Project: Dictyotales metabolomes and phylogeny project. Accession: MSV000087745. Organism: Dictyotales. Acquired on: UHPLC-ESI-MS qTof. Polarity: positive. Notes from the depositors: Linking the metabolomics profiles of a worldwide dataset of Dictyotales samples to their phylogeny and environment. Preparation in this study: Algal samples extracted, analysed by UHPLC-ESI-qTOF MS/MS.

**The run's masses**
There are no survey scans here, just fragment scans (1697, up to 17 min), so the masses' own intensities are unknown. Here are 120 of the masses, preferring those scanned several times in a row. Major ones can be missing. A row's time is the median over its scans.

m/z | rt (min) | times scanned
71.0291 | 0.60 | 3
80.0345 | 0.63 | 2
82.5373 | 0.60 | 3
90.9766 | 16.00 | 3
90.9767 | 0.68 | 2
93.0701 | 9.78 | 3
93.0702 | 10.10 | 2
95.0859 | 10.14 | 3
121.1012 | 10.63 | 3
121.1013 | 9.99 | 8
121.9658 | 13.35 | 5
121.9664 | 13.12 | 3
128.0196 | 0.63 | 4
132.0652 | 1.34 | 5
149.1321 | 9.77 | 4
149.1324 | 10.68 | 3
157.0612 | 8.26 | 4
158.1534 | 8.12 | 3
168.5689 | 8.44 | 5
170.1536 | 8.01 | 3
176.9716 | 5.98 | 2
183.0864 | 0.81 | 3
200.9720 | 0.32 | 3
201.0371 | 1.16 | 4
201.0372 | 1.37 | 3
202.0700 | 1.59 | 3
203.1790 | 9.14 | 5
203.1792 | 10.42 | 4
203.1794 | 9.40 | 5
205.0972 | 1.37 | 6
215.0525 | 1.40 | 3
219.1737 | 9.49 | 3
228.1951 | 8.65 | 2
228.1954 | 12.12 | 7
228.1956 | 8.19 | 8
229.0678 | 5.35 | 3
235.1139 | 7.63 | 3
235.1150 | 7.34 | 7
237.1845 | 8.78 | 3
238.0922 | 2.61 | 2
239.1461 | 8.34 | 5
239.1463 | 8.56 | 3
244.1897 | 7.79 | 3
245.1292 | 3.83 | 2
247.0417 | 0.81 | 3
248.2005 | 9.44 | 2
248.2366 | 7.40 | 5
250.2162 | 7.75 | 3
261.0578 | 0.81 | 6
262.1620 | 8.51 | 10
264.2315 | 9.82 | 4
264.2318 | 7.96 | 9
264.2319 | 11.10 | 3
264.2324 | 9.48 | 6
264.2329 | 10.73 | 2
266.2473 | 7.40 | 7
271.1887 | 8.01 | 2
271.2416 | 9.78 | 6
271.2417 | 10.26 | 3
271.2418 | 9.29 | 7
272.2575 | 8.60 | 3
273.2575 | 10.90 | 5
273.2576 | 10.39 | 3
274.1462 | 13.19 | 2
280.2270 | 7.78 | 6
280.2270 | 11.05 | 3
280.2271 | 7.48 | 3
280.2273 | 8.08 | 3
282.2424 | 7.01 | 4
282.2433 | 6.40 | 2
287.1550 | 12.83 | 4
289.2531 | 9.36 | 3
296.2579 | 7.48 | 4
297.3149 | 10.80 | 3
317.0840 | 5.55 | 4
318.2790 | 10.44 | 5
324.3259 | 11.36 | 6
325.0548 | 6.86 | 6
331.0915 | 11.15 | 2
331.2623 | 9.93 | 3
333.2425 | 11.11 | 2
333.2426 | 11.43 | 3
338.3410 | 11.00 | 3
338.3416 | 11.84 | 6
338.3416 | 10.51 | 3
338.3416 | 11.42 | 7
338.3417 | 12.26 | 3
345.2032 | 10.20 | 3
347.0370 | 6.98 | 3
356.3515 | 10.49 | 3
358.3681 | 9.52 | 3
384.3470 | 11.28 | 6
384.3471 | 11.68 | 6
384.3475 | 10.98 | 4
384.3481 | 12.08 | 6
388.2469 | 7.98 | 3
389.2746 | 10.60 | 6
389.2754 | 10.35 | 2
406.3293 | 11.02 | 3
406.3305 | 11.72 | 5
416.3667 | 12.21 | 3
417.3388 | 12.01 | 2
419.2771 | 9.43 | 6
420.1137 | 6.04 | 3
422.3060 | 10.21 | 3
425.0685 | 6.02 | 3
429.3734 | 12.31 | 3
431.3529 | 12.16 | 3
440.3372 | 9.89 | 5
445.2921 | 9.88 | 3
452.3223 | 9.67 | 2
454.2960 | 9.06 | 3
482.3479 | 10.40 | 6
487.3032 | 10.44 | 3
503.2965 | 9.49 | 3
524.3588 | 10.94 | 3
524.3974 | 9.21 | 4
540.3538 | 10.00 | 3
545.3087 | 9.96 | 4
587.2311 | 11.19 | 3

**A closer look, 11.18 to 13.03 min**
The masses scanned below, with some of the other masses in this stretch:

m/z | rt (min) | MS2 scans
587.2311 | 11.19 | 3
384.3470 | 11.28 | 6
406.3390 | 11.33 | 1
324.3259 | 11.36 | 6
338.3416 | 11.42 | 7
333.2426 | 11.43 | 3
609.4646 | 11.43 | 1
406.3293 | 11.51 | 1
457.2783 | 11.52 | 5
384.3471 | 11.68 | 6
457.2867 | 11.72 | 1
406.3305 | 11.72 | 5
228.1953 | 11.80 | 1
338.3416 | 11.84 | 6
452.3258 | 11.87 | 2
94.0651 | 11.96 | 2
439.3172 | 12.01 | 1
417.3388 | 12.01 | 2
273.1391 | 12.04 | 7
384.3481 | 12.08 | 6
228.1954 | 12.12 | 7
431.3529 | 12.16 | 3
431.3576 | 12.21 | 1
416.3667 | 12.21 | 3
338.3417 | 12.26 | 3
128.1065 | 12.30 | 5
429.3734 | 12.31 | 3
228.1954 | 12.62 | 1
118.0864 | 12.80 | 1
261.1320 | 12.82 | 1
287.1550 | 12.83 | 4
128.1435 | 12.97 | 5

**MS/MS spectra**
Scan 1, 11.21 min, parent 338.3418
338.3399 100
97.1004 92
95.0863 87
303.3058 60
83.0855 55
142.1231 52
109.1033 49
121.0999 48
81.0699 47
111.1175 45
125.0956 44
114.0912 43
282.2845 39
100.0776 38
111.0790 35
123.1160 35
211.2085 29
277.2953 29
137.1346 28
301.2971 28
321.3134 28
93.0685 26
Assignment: Composition C22H44NO+; not identified further. Possibly formed in the source.

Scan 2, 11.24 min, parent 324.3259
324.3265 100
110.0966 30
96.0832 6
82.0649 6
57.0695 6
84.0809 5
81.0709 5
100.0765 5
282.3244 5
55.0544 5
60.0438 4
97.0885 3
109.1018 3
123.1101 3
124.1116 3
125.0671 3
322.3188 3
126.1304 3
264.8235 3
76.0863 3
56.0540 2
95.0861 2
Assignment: Tentative composition C21H42NO+. Confidence 0.65.
Peaks:
- 55.0544: C4H7+
- 57.0695: C4H9+
- 60.0438: C2H6NO+
- 82.0649: C5H8N+
- 84.0809: C5H10N+
- 95.0861: C7H11+
- 100.0765: C5H10NO+
- 109.1018: C8H13+
- 110.0966: C7H12N+
- 124.1116: C8H14N+
- 324.3265: C21H42NO+ precursor

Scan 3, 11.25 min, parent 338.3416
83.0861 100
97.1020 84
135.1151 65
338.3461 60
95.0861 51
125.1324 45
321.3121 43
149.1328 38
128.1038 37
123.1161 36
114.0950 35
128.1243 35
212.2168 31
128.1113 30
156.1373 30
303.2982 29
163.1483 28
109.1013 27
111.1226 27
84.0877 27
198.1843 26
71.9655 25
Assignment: Low-mass fragments fit 125.1324 C9H17+, 123.1161 C9H15+, 109.1013 C8H13+, 97.1020 C7H13+, 95.0861 C7H11+, 83.0861 C6H11+.

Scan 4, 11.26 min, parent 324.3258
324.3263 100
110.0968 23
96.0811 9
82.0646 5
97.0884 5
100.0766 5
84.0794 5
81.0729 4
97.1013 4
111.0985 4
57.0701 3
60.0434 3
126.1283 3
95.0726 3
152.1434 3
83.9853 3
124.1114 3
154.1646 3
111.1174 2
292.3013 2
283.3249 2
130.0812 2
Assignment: Tentative composition C21H42NO+. Confidence 0.65.
Peaks:
- 57.0701: C4H9+
- 82.0646: C5H8N+
- 96.0811: C6H10N+
- 97.1013: C7H13+
- 100.0766: C5H10NO+
- 110.0968: C7H12N+
- 111.1174: C8H15+
- 124.1114: C8H14N+
- 126.1283: C8H16N+
- 152.1434: C10H18N+
- 292.3013: C20H38N+ loss of CH4O
- 324.3263: C21H42NO+ precursor

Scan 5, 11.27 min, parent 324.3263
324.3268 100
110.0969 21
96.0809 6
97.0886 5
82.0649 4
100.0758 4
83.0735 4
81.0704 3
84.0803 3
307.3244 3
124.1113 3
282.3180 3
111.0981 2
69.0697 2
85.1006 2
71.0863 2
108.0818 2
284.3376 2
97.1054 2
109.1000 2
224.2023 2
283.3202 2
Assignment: Tentative composition C21H42NO+. Confidence 0.65.
Peaks:
- 69.0697: C5H9+
- 71.0863: C5H11+
- 81.0704: C6H9+
- 82.0649: C5H8N+
- 84.0803: C5H10N+
- 85.1006: C6H13+
- 96.0809: C6H10N+
- 100.0758: C5H10NO+
- 108.0818: C7H10N+
- 110.0969: C7H12N+
- 124.1113: C8H14N+
- 324.3268: C21H42NO+ precursor

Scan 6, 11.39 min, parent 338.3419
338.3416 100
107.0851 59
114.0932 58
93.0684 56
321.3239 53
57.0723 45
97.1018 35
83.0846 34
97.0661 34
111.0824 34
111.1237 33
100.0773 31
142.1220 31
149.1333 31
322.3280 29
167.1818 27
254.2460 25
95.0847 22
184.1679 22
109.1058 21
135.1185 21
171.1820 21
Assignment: Composition C22H44NO+; not identified further. Much of the strong signal is not assigned to this ion.

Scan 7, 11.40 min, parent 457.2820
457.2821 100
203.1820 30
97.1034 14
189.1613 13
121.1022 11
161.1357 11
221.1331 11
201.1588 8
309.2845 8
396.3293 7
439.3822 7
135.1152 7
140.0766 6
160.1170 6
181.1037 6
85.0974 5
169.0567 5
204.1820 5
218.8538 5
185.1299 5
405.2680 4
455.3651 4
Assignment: No annotation.

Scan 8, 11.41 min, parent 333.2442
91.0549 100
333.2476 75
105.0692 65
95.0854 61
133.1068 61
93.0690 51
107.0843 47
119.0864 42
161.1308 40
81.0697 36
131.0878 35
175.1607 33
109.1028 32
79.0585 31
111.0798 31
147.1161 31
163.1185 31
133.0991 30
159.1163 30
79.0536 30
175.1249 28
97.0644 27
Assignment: Low-mass fragments fit 119.0864 C9H11+, 105.0692 C8H9+, 95.0854 C7H11+, 93.0690 C7H9+, 91.0549 C7H7+, 81.0697 C6H9+, 79.0536 C6H7+. Ranked ion formulas (unconfirmed): C18H37O3S+, score 0.09.

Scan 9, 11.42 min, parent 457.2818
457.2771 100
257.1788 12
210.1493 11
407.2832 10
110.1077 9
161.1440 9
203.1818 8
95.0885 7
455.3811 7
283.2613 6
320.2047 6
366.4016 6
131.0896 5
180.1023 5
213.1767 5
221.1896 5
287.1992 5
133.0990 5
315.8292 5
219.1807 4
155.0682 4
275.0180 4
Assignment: No confident match or formula.

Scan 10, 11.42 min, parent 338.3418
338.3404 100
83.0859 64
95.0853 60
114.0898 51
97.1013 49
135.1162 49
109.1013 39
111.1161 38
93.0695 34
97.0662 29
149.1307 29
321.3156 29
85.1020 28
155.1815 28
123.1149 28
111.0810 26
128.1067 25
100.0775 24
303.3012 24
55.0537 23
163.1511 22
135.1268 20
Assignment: Ion C22H44NO+, likely [M+H]+ of C22H43NO; structure open.

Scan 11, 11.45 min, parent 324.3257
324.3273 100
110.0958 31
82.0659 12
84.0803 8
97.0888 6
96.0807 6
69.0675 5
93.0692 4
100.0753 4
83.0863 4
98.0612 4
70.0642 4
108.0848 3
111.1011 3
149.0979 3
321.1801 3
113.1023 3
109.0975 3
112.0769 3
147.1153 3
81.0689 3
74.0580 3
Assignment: Tentative composition C21H42NO+. Confidence 0.65.
Peaks:
- 70.0642: C4H8N+
- 81.0689: C6H9+
- 82.0659: C5H8N+
- 83.0863: C6H11+
- 84.0803: C5H10N+
- 93.0692: C7H9+
- 96.0807: C6H10N+
- 100.0753: C5H10NO+
- 110.0958: C7H12N+
- 324.3273: C21H42NO+ precursor

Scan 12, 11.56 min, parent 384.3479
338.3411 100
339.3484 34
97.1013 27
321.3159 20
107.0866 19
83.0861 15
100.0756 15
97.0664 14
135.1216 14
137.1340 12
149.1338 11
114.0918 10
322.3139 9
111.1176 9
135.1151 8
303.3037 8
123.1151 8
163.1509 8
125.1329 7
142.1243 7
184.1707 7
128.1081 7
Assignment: Composition C23H46NO3+; not identified further. Confidence 0.97.
Peaks:
- 83.0861: C6H11+
- 97.1013: C7H13+
- 100.0756: C5H10NO+
- 107.0866: C8H11+
- 111.1176: C8H15+
- 114.0918: C6H12NO+
- 125.1329: C9H17+
- 184.1707: C11H22NO+
- 303.3037: C22H39+
- 321.3159: C22H41O+ loss of CH5NO2
- 338.3411: C22H44NO+ loss of CH2O2

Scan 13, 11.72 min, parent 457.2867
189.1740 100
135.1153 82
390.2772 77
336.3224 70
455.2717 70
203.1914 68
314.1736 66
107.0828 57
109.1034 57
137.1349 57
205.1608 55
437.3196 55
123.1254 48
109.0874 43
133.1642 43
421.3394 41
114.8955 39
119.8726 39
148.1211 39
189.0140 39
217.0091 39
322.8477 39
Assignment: No annotation.

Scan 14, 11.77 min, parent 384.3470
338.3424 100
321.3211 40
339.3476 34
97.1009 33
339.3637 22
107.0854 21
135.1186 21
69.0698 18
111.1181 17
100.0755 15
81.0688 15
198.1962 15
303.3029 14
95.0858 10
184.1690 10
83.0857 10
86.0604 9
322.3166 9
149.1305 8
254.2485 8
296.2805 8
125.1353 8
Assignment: Composition C23H46NO3+; not identified further. Confidence 0.99.
Peaks:
- 69.0698: C5H9+
- 83.0857: C6H11+
- 86.0604: C4H8NO+
- 95.0858: C7H11+
- 97.1009: C7H13+
- 100.0755: C5H10NO+
- 107.0854: C8H11+
- 184.1690: C11H22NO+
- 254.2485: C16H32NO+
- 338.3424: C22H44NO+ loss of CH2O2

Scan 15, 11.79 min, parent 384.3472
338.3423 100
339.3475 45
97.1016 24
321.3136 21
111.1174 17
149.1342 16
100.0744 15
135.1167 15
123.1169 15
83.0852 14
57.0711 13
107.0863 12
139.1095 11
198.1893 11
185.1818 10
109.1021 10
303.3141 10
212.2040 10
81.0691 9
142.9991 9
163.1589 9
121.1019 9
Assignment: Composition C23H46NO3+; not identified further. Confidence 0.99.
Peaks:
- 81.0691: C6H9+
- 83.0852: C6H11+
- 97.1016: C7H13+
- 107.0863: C8H11+
- 109.1021: C8H13+
- 111.1174: C8H15+
- 121.1019: C9H13+
- 123.1169: C9H15+
- 135.1167: C10H15+
- 321.3136: C22H41O+ loss of CH5NO2
- 338.3423: C22H44NO+ loss of CH2O2

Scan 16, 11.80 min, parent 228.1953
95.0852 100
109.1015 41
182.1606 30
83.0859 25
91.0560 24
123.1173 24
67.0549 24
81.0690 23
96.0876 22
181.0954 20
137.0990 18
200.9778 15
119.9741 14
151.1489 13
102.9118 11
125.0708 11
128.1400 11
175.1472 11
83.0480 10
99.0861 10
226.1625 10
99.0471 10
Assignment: Composition C13H26NO2+; not identified further. Confidence 0.99.
Peaks:
- 67.0549: C5H7+
- 81.0690: C6H9+
- 83.0859: C6H11+
- 95.0852: C7H11+
- 109.1015: C8H13+
- 123.1173: C9H15+
- 151.1489: C11H19+ loss of C2H7NO2

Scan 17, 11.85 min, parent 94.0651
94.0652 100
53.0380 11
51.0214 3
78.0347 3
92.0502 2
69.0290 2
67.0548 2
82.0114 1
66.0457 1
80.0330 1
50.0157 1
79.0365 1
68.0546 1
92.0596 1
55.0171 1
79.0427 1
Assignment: Composition C6H8N+; not identified further. Confidence 1.00.
Peaks:
- 53.0380: C4H5+ loss of C2H3N
- 67.0548: C5H7+ loss of HCN
- 78.0347: C5H4N+ loss of CH4

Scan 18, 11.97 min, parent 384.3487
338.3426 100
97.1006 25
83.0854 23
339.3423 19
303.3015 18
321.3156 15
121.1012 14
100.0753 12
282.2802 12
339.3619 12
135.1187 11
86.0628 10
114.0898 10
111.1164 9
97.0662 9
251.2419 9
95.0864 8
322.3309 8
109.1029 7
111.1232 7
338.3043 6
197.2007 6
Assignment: Ion C23H46NO3+, likely [M+H]+ of C23H45NO3; structure open. Confidence 0.92.
Ranked candidates for C23H45NO3 [M+H]+:
- 23-amino-23-oxotricosanoic acid, NC(=O)CCCCCCCCCCCCCCCCCCCCCC(=O)O: 14%
- not listed: 86%
Peaks:
- 83.0854: C6H11+
- 95.0864: C7H11+
- 97.1006: C7H13+
- 100.0753: C5H10NO+
- 111.1164: C8H15+
- 121.1012: C9H13+
- 282.2802: C18H36NO+
- 321.3156: C22H41O+ loss of CH5NO2
- 338.3043: C21H40NO2+ loss of C2H6O
- 338.3426: C22H44NO+ loss of CH2O2

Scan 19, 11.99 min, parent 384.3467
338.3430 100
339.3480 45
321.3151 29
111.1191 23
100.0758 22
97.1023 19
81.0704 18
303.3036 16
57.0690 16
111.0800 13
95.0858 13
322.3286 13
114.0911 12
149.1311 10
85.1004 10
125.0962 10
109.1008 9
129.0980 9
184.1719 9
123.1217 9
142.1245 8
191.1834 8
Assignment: Composition C23H46NO3+; not identified further. Confidence 1.00.
Peaks:
- 57.0690: C4H9+
- 81.0704: C6H9+
- 85.1004: C6H13+
- 95.0858: C7H11+
- 100.0758: C5H10NO+
- 109.1008: C8H13+
- 111.0800: C7H11O+
- 114.0911: C6H12NO+
- 125.0962: C8H13O+
- 303.3036: C22H39+
- 321.3151: C22H41O+ loss of CH5NO2
- 338.3430: C22H44NO+ loss of CH2O2

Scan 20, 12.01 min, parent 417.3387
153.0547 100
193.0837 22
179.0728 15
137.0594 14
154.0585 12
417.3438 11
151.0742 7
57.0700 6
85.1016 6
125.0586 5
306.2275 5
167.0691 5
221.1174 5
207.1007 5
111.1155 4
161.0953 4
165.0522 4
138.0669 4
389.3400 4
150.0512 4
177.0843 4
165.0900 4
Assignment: Low-mass fragments fit 85.1016 C6H13+, 57.0700 C4H9+. Ranked ion formulas (unconfirmed): C24H49O3S+, score 0.35.

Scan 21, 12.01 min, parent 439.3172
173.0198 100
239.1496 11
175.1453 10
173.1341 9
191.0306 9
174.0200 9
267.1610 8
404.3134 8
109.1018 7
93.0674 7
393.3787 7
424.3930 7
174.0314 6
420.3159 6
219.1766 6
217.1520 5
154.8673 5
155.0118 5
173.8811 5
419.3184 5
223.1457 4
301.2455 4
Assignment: Tentative composition C27H44NaO3+.

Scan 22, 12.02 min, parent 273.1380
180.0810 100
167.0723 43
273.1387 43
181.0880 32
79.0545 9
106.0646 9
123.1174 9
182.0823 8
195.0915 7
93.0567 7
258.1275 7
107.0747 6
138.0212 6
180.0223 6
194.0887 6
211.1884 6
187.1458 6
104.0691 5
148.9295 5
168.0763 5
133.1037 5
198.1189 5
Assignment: Ion C19H17N2+, likely [M+H]+ of C19H16N2; structure open. Confidence 0.83.
Peaks:
- 79.0545: C6H7+
- 106.0646: C7H8N+
- 167.0723: C12H9N+•
- 180.0810: C13H10N+ loss of C6H7N
- 181.0880: C13H11N+•
- 195.0915: C13H11N2+ loss of C6H6
- 273.1387: C19H17N2+ precursor

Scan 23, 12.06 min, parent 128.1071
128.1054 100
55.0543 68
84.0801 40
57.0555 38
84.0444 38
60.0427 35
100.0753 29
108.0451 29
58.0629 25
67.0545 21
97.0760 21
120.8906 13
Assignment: Ion C7H14NO+, likely [M+H]+ of C7H13NO; structure open. Confidence 0.82.
Ranked candidates for C7H13NO [M+H]+:
- 1-(pyrrolidin-1-yl)propan-2-one, CC(=O)CN1CCCC1: 10%
- 2-ethylpiperidin-4-one, CCC1CC(=O)CCN1: 3%
- not listed: 87%
Peaks:
- 55.0543: C4H7+ loss of C3H7NO
- 67.0545: C5H7+ loss of C2H7NO
- 84.0444: C4H6NO+ loss of C3H8
- 84.0801: C5H10N+ loss of C2H4O
- 100.0753: C5H10NO+ loss of C2H4

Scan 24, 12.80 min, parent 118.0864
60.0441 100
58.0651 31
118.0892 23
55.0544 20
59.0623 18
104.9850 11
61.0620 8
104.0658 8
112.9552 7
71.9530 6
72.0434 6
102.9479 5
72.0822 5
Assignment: Tentative composition C5H12NO2+. This spectrum alone may not be enough to confirm it. Confidence 0.62.
Peaks:
- 55.0544: C4H7+ loss of CH5NO2
- 58.0651: C3H8N+ loss of C2H4O2
- 60.0441: C2H6NO+ loss of C3H6O

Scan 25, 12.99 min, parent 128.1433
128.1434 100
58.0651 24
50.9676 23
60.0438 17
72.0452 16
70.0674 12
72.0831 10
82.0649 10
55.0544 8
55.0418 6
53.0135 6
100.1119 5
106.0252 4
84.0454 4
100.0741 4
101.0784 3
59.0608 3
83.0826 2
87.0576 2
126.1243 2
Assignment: Ion C8H18N+, likely [M+H]+ of C8H17N; structure open.

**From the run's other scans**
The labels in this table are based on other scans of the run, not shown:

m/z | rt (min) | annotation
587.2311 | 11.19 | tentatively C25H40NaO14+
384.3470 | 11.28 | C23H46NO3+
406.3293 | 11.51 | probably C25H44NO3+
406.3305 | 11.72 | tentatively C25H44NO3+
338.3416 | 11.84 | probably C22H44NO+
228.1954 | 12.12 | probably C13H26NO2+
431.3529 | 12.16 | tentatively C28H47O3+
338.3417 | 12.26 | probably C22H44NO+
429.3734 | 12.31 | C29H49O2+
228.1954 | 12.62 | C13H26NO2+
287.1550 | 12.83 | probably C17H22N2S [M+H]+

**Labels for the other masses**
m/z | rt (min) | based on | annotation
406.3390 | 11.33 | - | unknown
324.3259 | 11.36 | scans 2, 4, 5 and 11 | tentatively C21H42NO+
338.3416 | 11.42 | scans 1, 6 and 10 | probably C22H43NO [M+H]+
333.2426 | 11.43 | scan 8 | unknown
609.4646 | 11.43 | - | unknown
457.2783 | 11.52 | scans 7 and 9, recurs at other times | unknown (perhaps background, or a peak's tail)
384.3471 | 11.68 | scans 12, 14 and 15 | C23H46NO3+
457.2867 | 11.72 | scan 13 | unknown
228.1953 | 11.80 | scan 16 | C13H26NO2+
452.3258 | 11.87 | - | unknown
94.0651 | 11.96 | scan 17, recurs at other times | C6H8N+ (perhaps background, or a peak's tail)
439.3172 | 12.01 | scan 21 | tentatively C27H44NaO3+
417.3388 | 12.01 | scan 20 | unknown
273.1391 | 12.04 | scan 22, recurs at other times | probably C19H16N2 [M+H]+ (perhaps background, or a peak's tail)
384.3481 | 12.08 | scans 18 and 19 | probably C23H45NO3 [M+H]+
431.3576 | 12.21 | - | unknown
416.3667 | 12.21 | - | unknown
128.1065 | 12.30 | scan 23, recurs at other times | probably C7H13NO [M+H]+ (perhaps background, or a peak's tail)
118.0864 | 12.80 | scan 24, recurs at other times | tentatively C5H12NO2+ (perhaps background, or a peak's tail)
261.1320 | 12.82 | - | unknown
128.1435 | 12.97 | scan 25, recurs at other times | probably C8H17N [M+H]+ (perhaps background, or a peak's tail)